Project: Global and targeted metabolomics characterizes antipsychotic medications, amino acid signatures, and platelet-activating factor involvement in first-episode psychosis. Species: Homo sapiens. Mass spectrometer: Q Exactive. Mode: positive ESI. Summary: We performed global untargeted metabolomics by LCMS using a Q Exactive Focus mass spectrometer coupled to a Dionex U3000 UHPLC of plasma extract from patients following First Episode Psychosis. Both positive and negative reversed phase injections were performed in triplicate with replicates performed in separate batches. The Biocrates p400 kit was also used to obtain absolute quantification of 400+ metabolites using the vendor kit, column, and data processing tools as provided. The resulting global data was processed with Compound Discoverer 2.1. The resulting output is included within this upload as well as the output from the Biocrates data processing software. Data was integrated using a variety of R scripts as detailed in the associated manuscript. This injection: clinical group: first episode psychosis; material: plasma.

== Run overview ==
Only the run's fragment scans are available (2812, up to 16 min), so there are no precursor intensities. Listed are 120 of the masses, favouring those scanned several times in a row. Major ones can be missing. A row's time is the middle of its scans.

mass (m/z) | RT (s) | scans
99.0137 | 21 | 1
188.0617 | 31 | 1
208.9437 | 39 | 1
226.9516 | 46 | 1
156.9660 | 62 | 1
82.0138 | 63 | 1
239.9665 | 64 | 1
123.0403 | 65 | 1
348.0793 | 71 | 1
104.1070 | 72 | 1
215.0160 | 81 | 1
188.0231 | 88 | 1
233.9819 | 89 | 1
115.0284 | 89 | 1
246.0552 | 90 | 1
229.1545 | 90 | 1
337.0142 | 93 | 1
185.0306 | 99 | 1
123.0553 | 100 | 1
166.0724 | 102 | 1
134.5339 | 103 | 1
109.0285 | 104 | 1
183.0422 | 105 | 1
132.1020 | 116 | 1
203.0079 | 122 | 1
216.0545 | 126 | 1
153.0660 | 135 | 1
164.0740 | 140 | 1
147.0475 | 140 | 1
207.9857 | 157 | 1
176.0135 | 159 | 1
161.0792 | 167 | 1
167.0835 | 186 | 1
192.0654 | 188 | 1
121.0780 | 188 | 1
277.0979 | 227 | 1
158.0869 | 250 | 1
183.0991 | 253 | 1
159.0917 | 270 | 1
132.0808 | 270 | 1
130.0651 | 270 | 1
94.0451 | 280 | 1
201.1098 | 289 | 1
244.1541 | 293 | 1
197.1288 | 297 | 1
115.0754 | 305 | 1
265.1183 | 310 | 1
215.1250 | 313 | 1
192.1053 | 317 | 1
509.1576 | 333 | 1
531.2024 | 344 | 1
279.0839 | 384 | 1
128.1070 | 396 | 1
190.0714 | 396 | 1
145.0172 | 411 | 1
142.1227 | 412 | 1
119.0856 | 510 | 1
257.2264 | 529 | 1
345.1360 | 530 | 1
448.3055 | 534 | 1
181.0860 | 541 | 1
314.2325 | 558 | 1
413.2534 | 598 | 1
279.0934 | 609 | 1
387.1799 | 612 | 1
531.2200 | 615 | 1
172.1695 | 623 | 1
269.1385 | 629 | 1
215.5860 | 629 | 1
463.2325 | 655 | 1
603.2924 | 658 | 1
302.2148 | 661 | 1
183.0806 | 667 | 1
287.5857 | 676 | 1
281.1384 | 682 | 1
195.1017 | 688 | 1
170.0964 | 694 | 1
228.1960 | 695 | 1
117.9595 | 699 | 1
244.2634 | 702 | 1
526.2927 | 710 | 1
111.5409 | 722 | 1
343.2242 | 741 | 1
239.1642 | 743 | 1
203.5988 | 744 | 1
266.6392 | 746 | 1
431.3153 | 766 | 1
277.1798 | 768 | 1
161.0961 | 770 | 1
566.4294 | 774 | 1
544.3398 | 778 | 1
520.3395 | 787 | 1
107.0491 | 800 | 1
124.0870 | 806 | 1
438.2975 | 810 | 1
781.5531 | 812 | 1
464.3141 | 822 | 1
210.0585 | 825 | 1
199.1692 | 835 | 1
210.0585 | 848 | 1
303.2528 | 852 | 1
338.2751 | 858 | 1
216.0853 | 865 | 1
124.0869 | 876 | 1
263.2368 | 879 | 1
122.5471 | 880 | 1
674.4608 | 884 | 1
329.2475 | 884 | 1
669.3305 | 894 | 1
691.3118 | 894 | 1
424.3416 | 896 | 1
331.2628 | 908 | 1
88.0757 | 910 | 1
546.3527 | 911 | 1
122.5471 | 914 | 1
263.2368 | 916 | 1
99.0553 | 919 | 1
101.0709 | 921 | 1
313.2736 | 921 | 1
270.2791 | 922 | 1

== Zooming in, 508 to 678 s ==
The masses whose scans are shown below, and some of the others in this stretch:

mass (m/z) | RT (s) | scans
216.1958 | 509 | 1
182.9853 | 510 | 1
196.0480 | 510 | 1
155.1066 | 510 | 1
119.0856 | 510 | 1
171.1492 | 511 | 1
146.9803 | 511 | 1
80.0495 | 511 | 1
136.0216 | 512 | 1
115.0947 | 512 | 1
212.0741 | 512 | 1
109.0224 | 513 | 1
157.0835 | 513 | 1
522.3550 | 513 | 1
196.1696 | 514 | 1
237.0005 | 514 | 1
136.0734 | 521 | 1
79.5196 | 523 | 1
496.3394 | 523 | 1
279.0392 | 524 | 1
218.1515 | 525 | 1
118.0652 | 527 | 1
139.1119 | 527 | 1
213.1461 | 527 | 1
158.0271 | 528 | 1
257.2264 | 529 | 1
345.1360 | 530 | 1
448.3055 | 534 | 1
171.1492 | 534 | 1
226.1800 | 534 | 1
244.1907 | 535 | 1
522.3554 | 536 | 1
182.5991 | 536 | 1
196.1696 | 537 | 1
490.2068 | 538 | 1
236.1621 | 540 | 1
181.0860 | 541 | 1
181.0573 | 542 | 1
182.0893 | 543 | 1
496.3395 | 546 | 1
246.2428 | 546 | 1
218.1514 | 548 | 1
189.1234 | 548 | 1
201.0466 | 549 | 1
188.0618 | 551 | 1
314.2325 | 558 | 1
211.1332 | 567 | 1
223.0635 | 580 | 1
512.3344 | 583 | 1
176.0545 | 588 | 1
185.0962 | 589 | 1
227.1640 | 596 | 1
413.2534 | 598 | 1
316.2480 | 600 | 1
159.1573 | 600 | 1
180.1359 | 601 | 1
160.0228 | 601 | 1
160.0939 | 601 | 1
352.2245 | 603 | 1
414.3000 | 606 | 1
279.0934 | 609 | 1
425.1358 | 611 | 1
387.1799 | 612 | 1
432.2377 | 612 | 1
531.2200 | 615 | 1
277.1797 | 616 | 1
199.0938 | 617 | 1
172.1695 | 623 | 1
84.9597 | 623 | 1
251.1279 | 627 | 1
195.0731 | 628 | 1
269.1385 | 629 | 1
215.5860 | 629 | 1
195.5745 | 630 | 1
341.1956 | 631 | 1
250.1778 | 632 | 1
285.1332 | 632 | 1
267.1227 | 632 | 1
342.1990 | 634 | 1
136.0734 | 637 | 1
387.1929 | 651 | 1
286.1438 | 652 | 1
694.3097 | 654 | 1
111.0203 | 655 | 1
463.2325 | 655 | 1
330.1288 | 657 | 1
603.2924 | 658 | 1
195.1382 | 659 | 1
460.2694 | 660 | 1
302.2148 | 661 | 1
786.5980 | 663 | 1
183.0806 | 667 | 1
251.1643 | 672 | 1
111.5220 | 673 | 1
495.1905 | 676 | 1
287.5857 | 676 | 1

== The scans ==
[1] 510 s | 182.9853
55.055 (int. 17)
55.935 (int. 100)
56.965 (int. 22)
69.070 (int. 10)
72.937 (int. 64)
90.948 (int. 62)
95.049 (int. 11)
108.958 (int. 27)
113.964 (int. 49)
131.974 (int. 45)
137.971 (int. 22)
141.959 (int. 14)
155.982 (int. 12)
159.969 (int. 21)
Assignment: Likely inorganic or metal-containing ion.

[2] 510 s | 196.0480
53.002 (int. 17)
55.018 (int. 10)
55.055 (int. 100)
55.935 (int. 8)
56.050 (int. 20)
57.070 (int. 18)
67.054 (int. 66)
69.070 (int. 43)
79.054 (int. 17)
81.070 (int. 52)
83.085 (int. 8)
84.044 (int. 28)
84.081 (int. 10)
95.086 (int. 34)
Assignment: By mass alone: 84.044 C4H6NO+, 56.050 C3H6N+, 55.018 C3H3O+. Often a marker: 84.044 (glutamate or glutamine fragment); isomers are possible. Formula: undetermined. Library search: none.

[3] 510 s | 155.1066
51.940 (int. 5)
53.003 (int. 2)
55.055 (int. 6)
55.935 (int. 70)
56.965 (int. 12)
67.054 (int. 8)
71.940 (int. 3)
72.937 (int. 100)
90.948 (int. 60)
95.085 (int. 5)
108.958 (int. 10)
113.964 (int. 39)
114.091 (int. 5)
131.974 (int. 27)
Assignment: Ion formula probably C9H15O2+. Much of the strong signal is not assigned to this ion.

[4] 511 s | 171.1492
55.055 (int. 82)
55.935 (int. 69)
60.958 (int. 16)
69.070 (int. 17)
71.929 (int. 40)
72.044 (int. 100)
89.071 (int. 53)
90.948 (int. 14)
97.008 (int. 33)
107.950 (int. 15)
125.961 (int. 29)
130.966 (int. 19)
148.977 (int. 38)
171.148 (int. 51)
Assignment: C9H19N2O+; most likely C9H18N2O as [M+H]+. No structure assigned.

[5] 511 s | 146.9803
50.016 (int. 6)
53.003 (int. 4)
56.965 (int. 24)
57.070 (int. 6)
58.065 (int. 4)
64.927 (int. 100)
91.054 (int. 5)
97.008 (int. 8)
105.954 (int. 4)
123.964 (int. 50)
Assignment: Likely inorganic or metal-containing ion.

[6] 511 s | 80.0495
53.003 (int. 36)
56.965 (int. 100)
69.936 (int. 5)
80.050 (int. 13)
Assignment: Ion formula probably C5H6N+. Much of the strong signal is not assigned to this ion.

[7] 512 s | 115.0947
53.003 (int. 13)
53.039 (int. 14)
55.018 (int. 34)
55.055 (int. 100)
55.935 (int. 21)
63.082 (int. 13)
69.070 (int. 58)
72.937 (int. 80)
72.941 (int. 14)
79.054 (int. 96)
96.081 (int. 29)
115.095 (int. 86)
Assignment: [M+H]+ of C6H11NO; best candidate, uncertain: Caprolactam, OC1=NCCCCC1. What was isolated is the M+1 isotope of that ion.

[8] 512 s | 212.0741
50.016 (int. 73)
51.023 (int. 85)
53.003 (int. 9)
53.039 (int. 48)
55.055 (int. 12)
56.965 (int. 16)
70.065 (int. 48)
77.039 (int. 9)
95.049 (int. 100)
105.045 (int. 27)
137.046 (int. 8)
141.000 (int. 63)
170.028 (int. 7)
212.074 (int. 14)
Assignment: Ion formula probably C10H14NO2S+.
Assigned peaks:
m/z 50.016 C4H2+•
m/z 51.023 C4H3+
m/z 53.003 C3HO+
m/z 53.039 C4H5+
m/z 55.055 C4H7+
m/z 70.065 C4H8N+
m/z 77.039 C6H5+
m/z 95.049 C6H7O+
m/z 141.000 C6H5O2S+ loss of C4H9N
m/z 170.028 C7H8NO2S+ loss of C3H6
m/z 212.074 C10H14NO2S+ (precursor)
Ranked candidates for C10H13NO2S [M+H]+:
1-(benzenesulfonyl)pyrrolidine, O=S(=O)(c1ccccc1)N1CCCC1, p=44%
something else, p=56%

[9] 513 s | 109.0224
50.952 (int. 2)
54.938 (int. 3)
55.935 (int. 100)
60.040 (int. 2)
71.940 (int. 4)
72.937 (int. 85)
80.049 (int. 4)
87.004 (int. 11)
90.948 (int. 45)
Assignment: Likely inorganic or metal-containing ion.

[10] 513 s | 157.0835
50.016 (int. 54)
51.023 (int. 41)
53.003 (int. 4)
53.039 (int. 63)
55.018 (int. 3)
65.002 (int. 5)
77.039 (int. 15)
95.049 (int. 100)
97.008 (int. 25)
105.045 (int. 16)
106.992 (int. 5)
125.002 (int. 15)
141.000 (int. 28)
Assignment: Ion formula probably C6H14NaO3+. The call may need more than this one scan.

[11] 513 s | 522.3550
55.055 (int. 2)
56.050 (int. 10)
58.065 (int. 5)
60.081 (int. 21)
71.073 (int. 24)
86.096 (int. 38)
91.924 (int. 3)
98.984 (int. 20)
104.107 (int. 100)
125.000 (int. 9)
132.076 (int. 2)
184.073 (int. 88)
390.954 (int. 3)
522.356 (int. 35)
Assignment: Level 3: LPC 18:1 | C26H52NO7P | [M+H]+.
Assigned peaks:
m/z 56.050 C3H6N+
m/z 58.065 C3H8N+
m/z 60.081 C3H10N+
m/z 86.096 C5H12N+
m/z 98.984 H4O4P+
m/z 104.107 C5H14NO+
m/z 125.000 C2H6O4P+
m/z 184.073 C5H15NO4P+
m/z 522.356 C26H53NO7P+ (precursor)

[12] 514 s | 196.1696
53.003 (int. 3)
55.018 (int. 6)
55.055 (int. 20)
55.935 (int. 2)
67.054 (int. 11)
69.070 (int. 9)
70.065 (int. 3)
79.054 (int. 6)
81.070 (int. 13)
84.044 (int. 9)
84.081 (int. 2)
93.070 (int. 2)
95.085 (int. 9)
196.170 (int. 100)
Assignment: C12H22NO+; most likely C12H21NO as [M+H]+. No structure assigned.
Assigned peaks:
m/z 53.003 C3HO+
m/z 55.018 C3H3O+
m/z 55.055 C4H7+
m/z 67.054 C5H7+
m/z 69.070 C5H9+
m/z 70.065 C4H8N+
m/z 79.054 C6H7+
m/z 81.070 C6H9+
m/z 84.044 C4H6NO+
m/z 84.081 C5H10N+
m/z 93.070 C7H9+
m/z 95.085 C7H11+
m/z 196.170 C12H22NO+ (precursor)
Ranked candidates for C12H21NO [M+H]+:
5-[(E)-oct-1-enyl]pyrrolidin-2-one, CCCCCCC=CC1CCC(=O)N1, p=16%
something else, p=84%

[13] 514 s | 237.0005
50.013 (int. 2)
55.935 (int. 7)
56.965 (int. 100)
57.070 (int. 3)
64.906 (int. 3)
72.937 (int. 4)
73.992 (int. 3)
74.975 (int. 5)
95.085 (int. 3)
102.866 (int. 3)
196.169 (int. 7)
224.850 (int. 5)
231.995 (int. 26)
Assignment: Reads as calcium adduct ion (CaC8H9N2O2S+).

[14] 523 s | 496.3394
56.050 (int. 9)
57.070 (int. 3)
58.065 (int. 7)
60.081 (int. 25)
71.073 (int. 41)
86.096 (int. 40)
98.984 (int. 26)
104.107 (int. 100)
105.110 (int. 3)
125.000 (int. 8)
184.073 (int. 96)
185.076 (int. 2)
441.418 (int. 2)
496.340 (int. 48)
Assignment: LPC 16:0, C24H50NO7P, [M+H]+; lysophosphatidylcholine by its class-specific fragments.
Assigned peaks:
m/z 56.050 C3H6N+
m/z 58.065 C3H8N+
m/z 60.081 C3H10N+
m/z 86.096 C5H12N+
m/z 98.984 H4O4P+
m/z 104.107 C5H14NO+
m/z 125.000 C2H6O4P+
m/z 184.073 C5H15NO4P+
m/z 496.340 C24H51NO7P+ (precursor)

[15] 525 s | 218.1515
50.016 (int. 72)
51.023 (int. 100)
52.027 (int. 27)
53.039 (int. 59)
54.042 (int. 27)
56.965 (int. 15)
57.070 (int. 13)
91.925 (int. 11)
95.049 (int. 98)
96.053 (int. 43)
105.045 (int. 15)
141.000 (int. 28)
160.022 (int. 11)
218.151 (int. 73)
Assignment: Composition C12H21NNaO+; not identified further. This ion alone may not settle the call.
Assigned peaks:
m/z 50.016 C4H2+•
m/z 51.023 C4H3+
m/z 53.039 C4H5+
m/z 57.070 C4H9+
m/z 95.049 C6H7O+
m/z 218.151 C12H21NNaO+ (precursor)

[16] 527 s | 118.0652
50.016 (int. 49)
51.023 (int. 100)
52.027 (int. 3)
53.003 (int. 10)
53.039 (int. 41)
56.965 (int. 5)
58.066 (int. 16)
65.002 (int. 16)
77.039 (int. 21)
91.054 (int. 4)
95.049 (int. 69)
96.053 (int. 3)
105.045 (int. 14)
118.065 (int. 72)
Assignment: Composition C8H8N+; not identified further.
Assigned peaks:
m/z 50.016 C4H2+•
m/z 51.023 C4H3+ loss of C4H5N
m/z 53.039 C4H5+ loss of C4H3N
m/z 77.039 C6H5+ loss of C2H3N
m/z 118.065 C8H8N+ (precursor)

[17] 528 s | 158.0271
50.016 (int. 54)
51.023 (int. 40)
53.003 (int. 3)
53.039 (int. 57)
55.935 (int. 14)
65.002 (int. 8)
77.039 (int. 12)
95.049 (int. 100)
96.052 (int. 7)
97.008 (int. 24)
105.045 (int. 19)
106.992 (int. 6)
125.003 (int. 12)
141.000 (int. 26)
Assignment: Formula C6H7NO2S, ion [M+H]+. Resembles Benzenesulfonamide (NS(=O)(=O)c1ccccc1) but not peak for peak; possibly an isomer.
Assigned peaks:
m/z 50.016 C4H2+•
m/z 51.023 C4H3+
m/z 53.039 C4H5+
m/z 65.002 C4HO+ loss of C2H7NOS
m/z 77.039 C6H5+ loss of H3NO2S
m/z 95.049 C6H7O+ loss of HNOS

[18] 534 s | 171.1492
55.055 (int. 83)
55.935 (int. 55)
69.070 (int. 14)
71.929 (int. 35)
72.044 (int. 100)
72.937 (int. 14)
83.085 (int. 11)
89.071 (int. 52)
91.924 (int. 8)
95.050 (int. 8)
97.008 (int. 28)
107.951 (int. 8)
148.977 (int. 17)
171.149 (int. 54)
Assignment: C9H19N2O+; most likely C9H18N2O as [M+H]+. No structure assigned.
Assigned peaks:
m/z 55.055 C4H7+
m/z 69.070 C5H9+
m/z 72.044 C3H6NO+ loss of C6H13N
m/z 83.085 C6H11+ loss of C3H8N2O
m/z 89.071 C3H9N2O+ loss of C6H10
m/z 171.149 C9H19N2O+ (precursor)
Ranked candidates for C9H18N2O [M+H]+:
3-Cyclohexyl-1,1-dimethylurea, CN(C)C(=O)NC1CCCCC1, p=30%
N,N,4,4,6-pentamethyl-5,6-dihydro-1,3-oxazin-2-amine, CC1CC(C)(C)N=C(N(C)C)O1, p=3%
something else, p=67%

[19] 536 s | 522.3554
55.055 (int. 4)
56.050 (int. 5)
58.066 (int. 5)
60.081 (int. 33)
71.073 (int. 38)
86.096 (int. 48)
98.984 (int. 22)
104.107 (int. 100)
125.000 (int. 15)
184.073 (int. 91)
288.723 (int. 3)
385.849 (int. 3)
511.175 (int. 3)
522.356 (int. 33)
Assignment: Lipid: LPC 18:1 (C26H52NO7P, [M+H]+). Double-bond position and branching are not determined.
Assigned peaks:
m/z 55.055 C4H7+
m/z 56.050 C3H6N+
m/z 58.066 C3H8N+
m/z 60.081 C3H10N+
m/z 86.096 C5H12N+
m/z 98.984 H4O4P+
m/z 104.107 C5H14NO+
m/z 125.000 C2H6O4P+
m/z 184.073 C5H15NO4P+
m/z 522.356 C26H53NO7P+ (precursor)

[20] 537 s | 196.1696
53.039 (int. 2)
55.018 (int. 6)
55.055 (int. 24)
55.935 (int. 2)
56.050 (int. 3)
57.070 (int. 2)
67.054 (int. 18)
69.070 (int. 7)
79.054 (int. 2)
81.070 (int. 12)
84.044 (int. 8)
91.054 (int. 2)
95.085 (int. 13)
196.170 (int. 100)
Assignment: Composition C12H22NO+; not identified further.
Assigned peaks:
m/z 53.039 C4H5+
m/z 55.018 C3H3O+
m/z 55.055 C4H7+
m/z 56.050 C3H6N+
m/z 57.070 C4H9+
m/z 67.054 C5H7+
m/z 69.070 C5H9+
m/z 79.054 C6H7+
m/z 81.070 C6H9+
m/z 84.044 C4H6NO+
m/z 91.054 C7H7+
m/z 95.085 C7H11+
m/z 196.170 C12H22NO+ (precursor)

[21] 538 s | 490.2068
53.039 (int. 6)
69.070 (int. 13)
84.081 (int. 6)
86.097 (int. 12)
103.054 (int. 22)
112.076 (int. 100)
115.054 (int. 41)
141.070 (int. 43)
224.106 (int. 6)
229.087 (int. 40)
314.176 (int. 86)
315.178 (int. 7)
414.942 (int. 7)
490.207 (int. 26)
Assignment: Ion formula probably C25H32NO9+.
Assigned peaks:
m/z 53.039 C4H5+
m/z 69.070 C5H9+
m/z 84.081 C5H10N+
m/z 86.097 C5H12N+
m/z 103.054 C8H7+
m/z 112.076 C6H10NO+
m/z 115.054 C9H7+
m/z 141.070 C11H9+
m/z 229.087 C14H13O3+
m/z 314.176 C19H24NO3+
m/z 490.207 C25H32NO9+ (precursor)

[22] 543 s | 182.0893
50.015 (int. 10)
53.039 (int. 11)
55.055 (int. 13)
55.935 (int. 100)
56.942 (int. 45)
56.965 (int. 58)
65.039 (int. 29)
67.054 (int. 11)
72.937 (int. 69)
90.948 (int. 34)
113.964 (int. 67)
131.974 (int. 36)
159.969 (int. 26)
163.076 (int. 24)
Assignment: Composition C10H13O3+; not identified further. What was isolated is the M+1 isotope of that ion.

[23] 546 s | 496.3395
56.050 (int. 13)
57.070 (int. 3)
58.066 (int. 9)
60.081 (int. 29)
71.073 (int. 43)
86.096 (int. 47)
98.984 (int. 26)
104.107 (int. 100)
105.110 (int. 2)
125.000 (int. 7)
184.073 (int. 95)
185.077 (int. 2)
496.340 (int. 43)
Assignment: lysophosphatidylcholine; LPC 16:0; C24H50NO7P; [M+H]+.
Assigned peaks:
m/z 56.050 C3H6N+
m/z 58.066 C3H8N+
m/z 60.081 C3H10N+
m/z 86.096 C5H12N+
m/z 98.984 H4O4P+
m/z 104.107 C5H14NO+
m/z 125.000 C2H6O4P+
m/z 184.073 C5H15NO4P+
m/z 496.340 C24H51NO7P+ (precursor)

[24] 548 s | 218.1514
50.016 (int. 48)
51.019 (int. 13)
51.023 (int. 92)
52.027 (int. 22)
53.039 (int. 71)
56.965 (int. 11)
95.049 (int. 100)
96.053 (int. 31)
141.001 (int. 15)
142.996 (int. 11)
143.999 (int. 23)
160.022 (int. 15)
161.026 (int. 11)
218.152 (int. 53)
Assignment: Composition C12H21NNaO+; not identified further. This ion alone may not settle the call.
Assigned peaks:
m/z 50.016 C4H2+•
m/z 51.023 C4H3+
m/z 53.039 C4H5+
m/z 95.049 C6H7O+
m/z 218.152 C12H21NNaO+ (precursor)

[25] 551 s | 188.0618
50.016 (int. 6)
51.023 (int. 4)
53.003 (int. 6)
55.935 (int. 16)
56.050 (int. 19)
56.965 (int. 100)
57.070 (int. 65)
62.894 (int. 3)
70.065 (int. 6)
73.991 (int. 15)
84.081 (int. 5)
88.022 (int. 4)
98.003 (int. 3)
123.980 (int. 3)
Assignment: Formula: undetermined. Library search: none.

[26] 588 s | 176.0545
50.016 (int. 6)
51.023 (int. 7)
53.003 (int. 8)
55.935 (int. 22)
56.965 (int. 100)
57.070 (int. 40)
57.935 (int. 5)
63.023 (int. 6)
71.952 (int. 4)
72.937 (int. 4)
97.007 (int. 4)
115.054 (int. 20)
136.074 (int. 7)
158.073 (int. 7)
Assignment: By mass alone: 115.054 C9H7+, 63.023 C5H3+, 51.023 C4H3+. Formula: undetermined. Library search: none.

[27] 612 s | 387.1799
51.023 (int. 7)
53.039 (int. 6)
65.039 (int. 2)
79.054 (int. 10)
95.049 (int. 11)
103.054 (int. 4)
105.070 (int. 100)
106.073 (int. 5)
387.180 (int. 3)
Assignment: [M+H]+ of C22H26O6; best candidate, uncertain: Cc1ccc(C2OC3COC(c4ccc(C)cc4)OC3C(C(O)CO)O2)cc1.
Assigned peaks:
m/z 51.023 C4H3+
m/z 53.039 C4H5+
m/z 79.054 C6H7+
m/z 95.049 C6H7O+
m/z 105.070 C8H9+
m/z 387.180 C22H27O6+ (precursor)
Ranked candidates for C22H26O6 [M+H]+:
Cc1ccc(C2OC3COC(c4ccc(C)cc4)OC3C(C(O)CO)O2)cc1, p=57%
something else, p=43%

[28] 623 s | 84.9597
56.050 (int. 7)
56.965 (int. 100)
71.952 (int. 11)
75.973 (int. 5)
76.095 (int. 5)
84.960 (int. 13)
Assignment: Likely inorganic or metal-containing ion.

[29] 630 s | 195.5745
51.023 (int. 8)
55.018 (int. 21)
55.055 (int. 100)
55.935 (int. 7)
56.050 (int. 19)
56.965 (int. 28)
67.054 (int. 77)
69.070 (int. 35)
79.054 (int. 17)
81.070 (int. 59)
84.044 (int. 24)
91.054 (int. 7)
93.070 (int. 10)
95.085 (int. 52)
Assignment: Formula: undetermined. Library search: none.

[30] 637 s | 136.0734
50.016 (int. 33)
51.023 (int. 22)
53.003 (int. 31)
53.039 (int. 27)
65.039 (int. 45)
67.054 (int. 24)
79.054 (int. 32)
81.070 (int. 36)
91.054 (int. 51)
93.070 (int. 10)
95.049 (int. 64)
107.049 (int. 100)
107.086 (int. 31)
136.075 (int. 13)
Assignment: Composition C6H11NNaO+; not identified further. This ion alone may not settle the call.
Assigned peaks:
m/z 50.016 C4H2+•
m/z 51.023 C4H3+
m/z 53.003 C3HO+
m/z 53.039 C4H5+ loss of C2H6NNaO
m/z 65.039 C5H5+
m/z 67.054 C5H7+ loss of CH4NNaO
m/z 79.054 C6H7+
m/z 81.070 C6H9+ loss of H2NNaO
m/z 95.049 C6H7O+
m/z 136.075 C6H11NNaO+ (precursor)

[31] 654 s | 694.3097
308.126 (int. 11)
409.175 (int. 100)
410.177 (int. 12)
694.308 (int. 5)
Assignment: Ranked ion formulas (unconfirmed): C38H45N3NaO8+, score 0.09. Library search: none.

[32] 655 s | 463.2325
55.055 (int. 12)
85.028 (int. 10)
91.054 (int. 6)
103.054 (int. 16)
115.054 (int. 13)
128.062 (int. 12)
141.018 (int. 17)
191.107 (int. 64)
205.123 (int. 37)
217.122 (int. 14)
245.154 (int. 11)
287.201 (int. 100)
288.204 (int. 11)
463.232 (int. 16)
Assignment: Composition C25H35O8+; not identified further.
Assigned peaks:
m/z 55.055 C4H7+
m/z 85.028 C4H5O2+
m/z 91.054 C7H7+
m/z 103.054 C8H7+
m/z 115.054 C9H7+
m/z 128.062 C10H8+•
m/z 141.018 C6H5O4+
m/z 191.107 C12H15O2+
m/z 205.123 C13H17O2+
m/z 217.122 C14H17O2+
m/z 245.154 C16H21O2+
m/z 287.201 C19H27O2+
m/z 463.232 C25H35O8+ (precursor)

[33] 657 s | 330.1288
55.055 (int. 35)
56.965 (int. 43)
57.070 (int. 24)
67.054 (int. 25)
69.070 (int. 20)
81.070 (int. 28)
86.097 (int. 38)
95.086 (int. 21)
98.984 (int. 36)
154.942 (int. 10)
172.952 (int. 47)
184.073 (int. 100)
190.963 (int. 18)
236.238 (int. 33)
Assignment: By mass alone: 95.086 C7H11+, 86.097 C5H12N+, 81.070 C6H9+, 69.070 C5H9+, 67.054 C5H7+, 57.070 C4H9+, 55.055 C4H7+. Formula: undetermined. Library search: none.

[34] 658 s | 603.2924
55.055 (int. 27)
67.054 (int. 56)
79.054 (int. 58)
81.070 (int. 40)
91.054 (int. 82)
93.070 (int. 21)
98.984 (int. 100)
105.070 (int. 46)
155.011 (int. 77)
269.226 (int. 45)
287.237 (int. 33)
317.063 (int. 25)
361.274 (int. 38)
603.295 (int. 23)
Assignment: Ion formula probably C29H48O11P+.
Assigned peaks:
m/z 55.055 C4H7+
m/z 67.054 C5H7+
m/z 79.054 C6H7+
m/z 81.070 C6H9+
m/z 91.054 C7H7+
m/z 93.070 C7H9+
m/z 98.984 H4O4P+
m/z 105.070 C8H9+
m/z 155.011 C3H8O5P+
m/z 269.226 C20H29+
m/z 287.237 C20H31O+
m/z 317.063 C9H18O10P+
m/z 361.274 C23H37O3+
m/z 603.295 C29H48O11P+ (precursor)

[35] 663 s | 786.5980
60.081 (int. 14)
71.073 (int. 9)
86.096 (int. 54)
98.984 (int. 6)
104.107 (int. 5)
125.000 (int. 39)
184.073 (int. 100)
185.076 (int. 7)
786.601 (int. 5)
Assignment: Level 3: PC 36:2 | C44H84NO8P | [M+H]+.
Assigned peaks:
m/z 60.081 C3H10N+
m/z 86.096 C5H12N+
m/z 98.984 H4O4P+
m/z 104.107 C5H14NO+
m/z 125.000 C2H6O4P+
m/z 184.073 C5H15NO4P+
m/z 786.601 C44H85NO8P+ (precursor)

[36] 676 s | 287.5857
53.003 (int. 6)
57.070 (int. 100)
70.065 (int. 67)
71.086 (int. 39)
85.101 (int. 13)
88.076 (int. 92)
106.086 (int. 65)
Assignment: By mass alone: 85.101 C6H13+, 71.086 C5H11+, 70.065 C4H8N+, 57.070 C4H9+. Often a marker: 70.065 (proline immonium); isomers are possible. Formula: undetermined. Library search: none.

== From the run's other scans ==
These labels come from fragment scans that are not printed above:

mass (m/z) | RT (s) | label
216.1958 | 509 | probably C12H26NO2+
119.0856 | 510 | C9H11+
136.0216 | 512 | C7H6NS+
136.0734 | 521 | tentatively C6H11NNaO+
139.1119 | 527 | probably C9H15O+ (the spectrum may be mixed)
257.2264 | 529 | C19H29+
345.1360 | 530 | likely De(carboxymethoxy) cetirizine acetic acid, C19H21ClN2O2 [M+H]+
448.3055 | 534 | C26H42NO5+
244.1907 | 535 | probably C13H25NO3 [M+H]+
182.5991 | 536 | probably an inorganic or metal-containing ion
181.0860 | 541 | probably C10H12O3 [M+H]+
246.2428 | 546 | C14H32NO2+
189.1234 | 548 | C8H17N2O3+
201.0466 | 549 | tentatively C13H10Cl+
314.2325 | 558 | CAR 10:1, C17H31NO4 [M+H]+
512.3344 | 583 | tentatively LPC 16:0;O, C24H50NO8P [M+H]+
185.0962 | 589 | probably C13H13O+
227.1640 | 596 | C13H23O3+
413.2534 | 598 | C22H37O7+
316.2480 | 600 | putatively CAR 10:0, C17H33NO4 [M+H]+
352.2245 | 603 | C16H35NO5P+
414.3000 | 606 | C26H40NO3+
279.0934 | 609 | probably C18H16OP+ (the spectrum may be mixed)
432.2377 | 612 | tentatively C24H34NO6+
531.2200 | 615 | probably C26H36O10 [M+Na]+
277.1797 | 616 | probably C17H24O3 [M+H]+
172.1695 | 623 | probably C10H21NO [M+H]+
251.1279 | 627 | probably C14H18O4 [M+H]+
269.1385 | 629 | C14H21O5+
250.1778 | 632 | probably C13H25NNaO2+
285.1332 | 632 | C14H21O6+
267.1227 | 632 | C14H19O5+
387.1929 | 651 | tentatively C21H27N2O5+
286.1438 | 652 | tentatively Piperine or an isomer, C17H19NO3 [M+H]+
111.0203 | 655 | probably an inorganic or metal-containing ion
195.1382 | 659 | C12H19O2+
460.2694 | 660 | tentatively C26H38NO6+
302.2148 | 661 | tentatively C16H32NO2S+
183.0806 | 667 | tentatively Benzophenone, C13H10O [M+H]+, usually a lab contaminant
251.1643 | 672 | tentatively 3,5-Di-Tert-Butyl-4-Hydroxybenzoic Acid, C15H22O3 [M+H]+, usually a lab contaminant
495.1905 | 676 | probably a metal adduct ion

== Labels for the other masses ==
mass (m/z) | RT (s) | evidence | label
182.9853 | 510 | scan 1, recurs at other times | probably an inorganic or metal-containing ion (perhaps background, or a peak's tail)
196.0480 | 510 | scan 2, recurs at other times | unassigned (perhaps background, or a peak's tail)
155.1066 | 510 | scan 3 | tentatively C9H15O2+ (the spectrum may be mixed)
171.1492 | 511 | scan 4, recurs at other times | probably C9H18N2O [M+H]+ (perhaps background, or a peak's tail)
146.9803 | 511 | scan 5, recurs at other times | probably an inorganic or metal-containing ion (perhaps background, or a peak's tail)
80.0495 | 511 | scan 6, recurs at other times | tentatively C5H6N+ (the spectrum may be mixed) (perhaps background, or a peak's tail)
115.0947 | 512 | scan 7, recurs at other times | perhaps an isotope peak of C6H12NO+ (perhaps background, or a peak's tail)
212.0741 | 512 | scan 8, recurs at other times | tentatively C10H14NO2S+ (perhaps background, or a peak's tail)
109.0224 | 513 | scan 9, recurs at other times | probably an inorganic or metal-containing ion (perhaps background, or a peak's tail)
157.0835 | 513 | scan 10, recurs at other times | tentatively C6H14NaO3+ (perhaps background, or a peak's tail)
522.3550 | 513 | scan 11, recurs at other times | LPC 18:1, C26H52NO7P [M+H]+ (perhaps background, or a peak's tail)
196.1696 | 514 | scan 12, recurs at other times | probably C12H21NO [M+H]+ (perhaps background, or a peak's tail)
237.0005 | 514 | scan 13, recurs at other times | probably a calcium adduct ion (perhaps background, or a peak's tail)
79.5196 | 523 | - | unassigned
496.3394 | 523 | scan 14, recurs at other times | LPC 16:0, C24H50NO7P [M+H]+ (perhaps background, or a peak's tail)
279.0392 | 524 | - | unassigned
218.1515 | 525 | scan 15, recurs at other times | probably C12H21NNaO+ (perhaps background, or a peak's tail)
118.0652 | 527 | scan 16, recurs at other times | C8H8N+ (perhaps background, or a peak's tail)
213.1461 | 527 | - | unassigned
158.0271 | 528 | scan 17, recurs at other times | tentatively Benzenesulfonamide or an isomer, C6H7NO2S [M+H]+ (perhaps background, or a peak's tail)
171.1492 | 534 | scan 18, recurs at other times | probably C9H18N2O [M+H]+ (perhaps background, or a peak's tail)
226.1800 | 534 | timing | probably [M+H-H2O]+ of the molecule that gives 244.1907 (C13H25NO3)
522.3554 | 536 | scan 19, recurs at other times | LPC 18:1, C26H52NO7P [M+H]+ (perhaps background, or a peak's tail)
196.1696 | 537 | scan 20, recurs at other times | C12H22NO+ (perhaps background, or a peak's tail)
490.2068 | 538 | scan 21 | tentatively C25H32NO9+
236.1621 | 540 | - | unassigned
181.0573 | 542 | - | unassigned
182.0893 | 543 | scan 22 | perhaps an isotope peak of C10H13O3+
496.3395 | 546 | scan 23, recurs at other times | LPC 16:0, C24H50NO7P [M+H]+ (perhaps background, or a peak's tail)
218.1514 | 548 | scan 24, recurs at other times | probably C12H21NNaO+ (perhaps background, or a peak's tail)
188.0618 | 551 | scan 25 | unassigned
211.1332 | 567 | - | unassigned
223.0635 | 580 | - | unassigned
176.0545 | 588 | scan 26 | unassigned
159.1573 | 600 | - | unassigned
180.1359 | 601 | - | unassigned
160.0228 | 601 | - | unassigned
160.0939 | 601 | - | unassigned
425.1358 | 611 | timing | probably [M+K]+ of the molecule that gives 387.1799 (C22H26O6)
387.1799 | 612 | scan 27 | tentatively Cc1ccc(C2OC3COC(c4ccc(C)cc4)OC3C(C(O)CO)O2)cc1, C22H26O6 [M+H]+
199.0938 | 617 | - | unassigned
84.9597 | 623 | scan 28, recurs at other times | probably an inorganic or metal-containing ion (perhaps background, or a peak's tail)
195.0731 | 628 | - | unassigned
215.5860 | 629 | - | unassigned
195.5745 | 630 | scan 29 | unassigned
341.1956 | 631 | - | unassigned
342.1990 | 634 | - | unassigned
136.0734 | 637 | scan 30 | probably C6H11NNaO+
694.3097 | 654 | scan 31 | unassigned
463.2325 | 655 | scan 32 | C25H35O8+
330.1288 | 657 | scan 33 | unassigned
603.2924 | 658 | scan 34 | tentatively C29H48O11P+
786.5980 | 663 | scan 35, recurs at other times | PC 36:2, C44H84NO8P [M+H]+ (perhaps background, or a peak's tail)
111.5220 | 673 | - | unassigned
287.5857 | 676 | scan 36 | unassigned

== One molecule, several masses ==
- At 535 s, 2 masses probably come from one molecule, C13H25NO3: 244.1907 [M+H]+ and 226.1800 [M+H-H2O]+.
- At 612 s, 2 masses probably come from one molecule, tentatively Cc1ccc(C2OC3COC(c4ccc(C)cc4)OC3C(C(O)CO)O2)cc1 (C22H26O6): 387.1799 [M+H]+ and 425.1358 [M+K]+.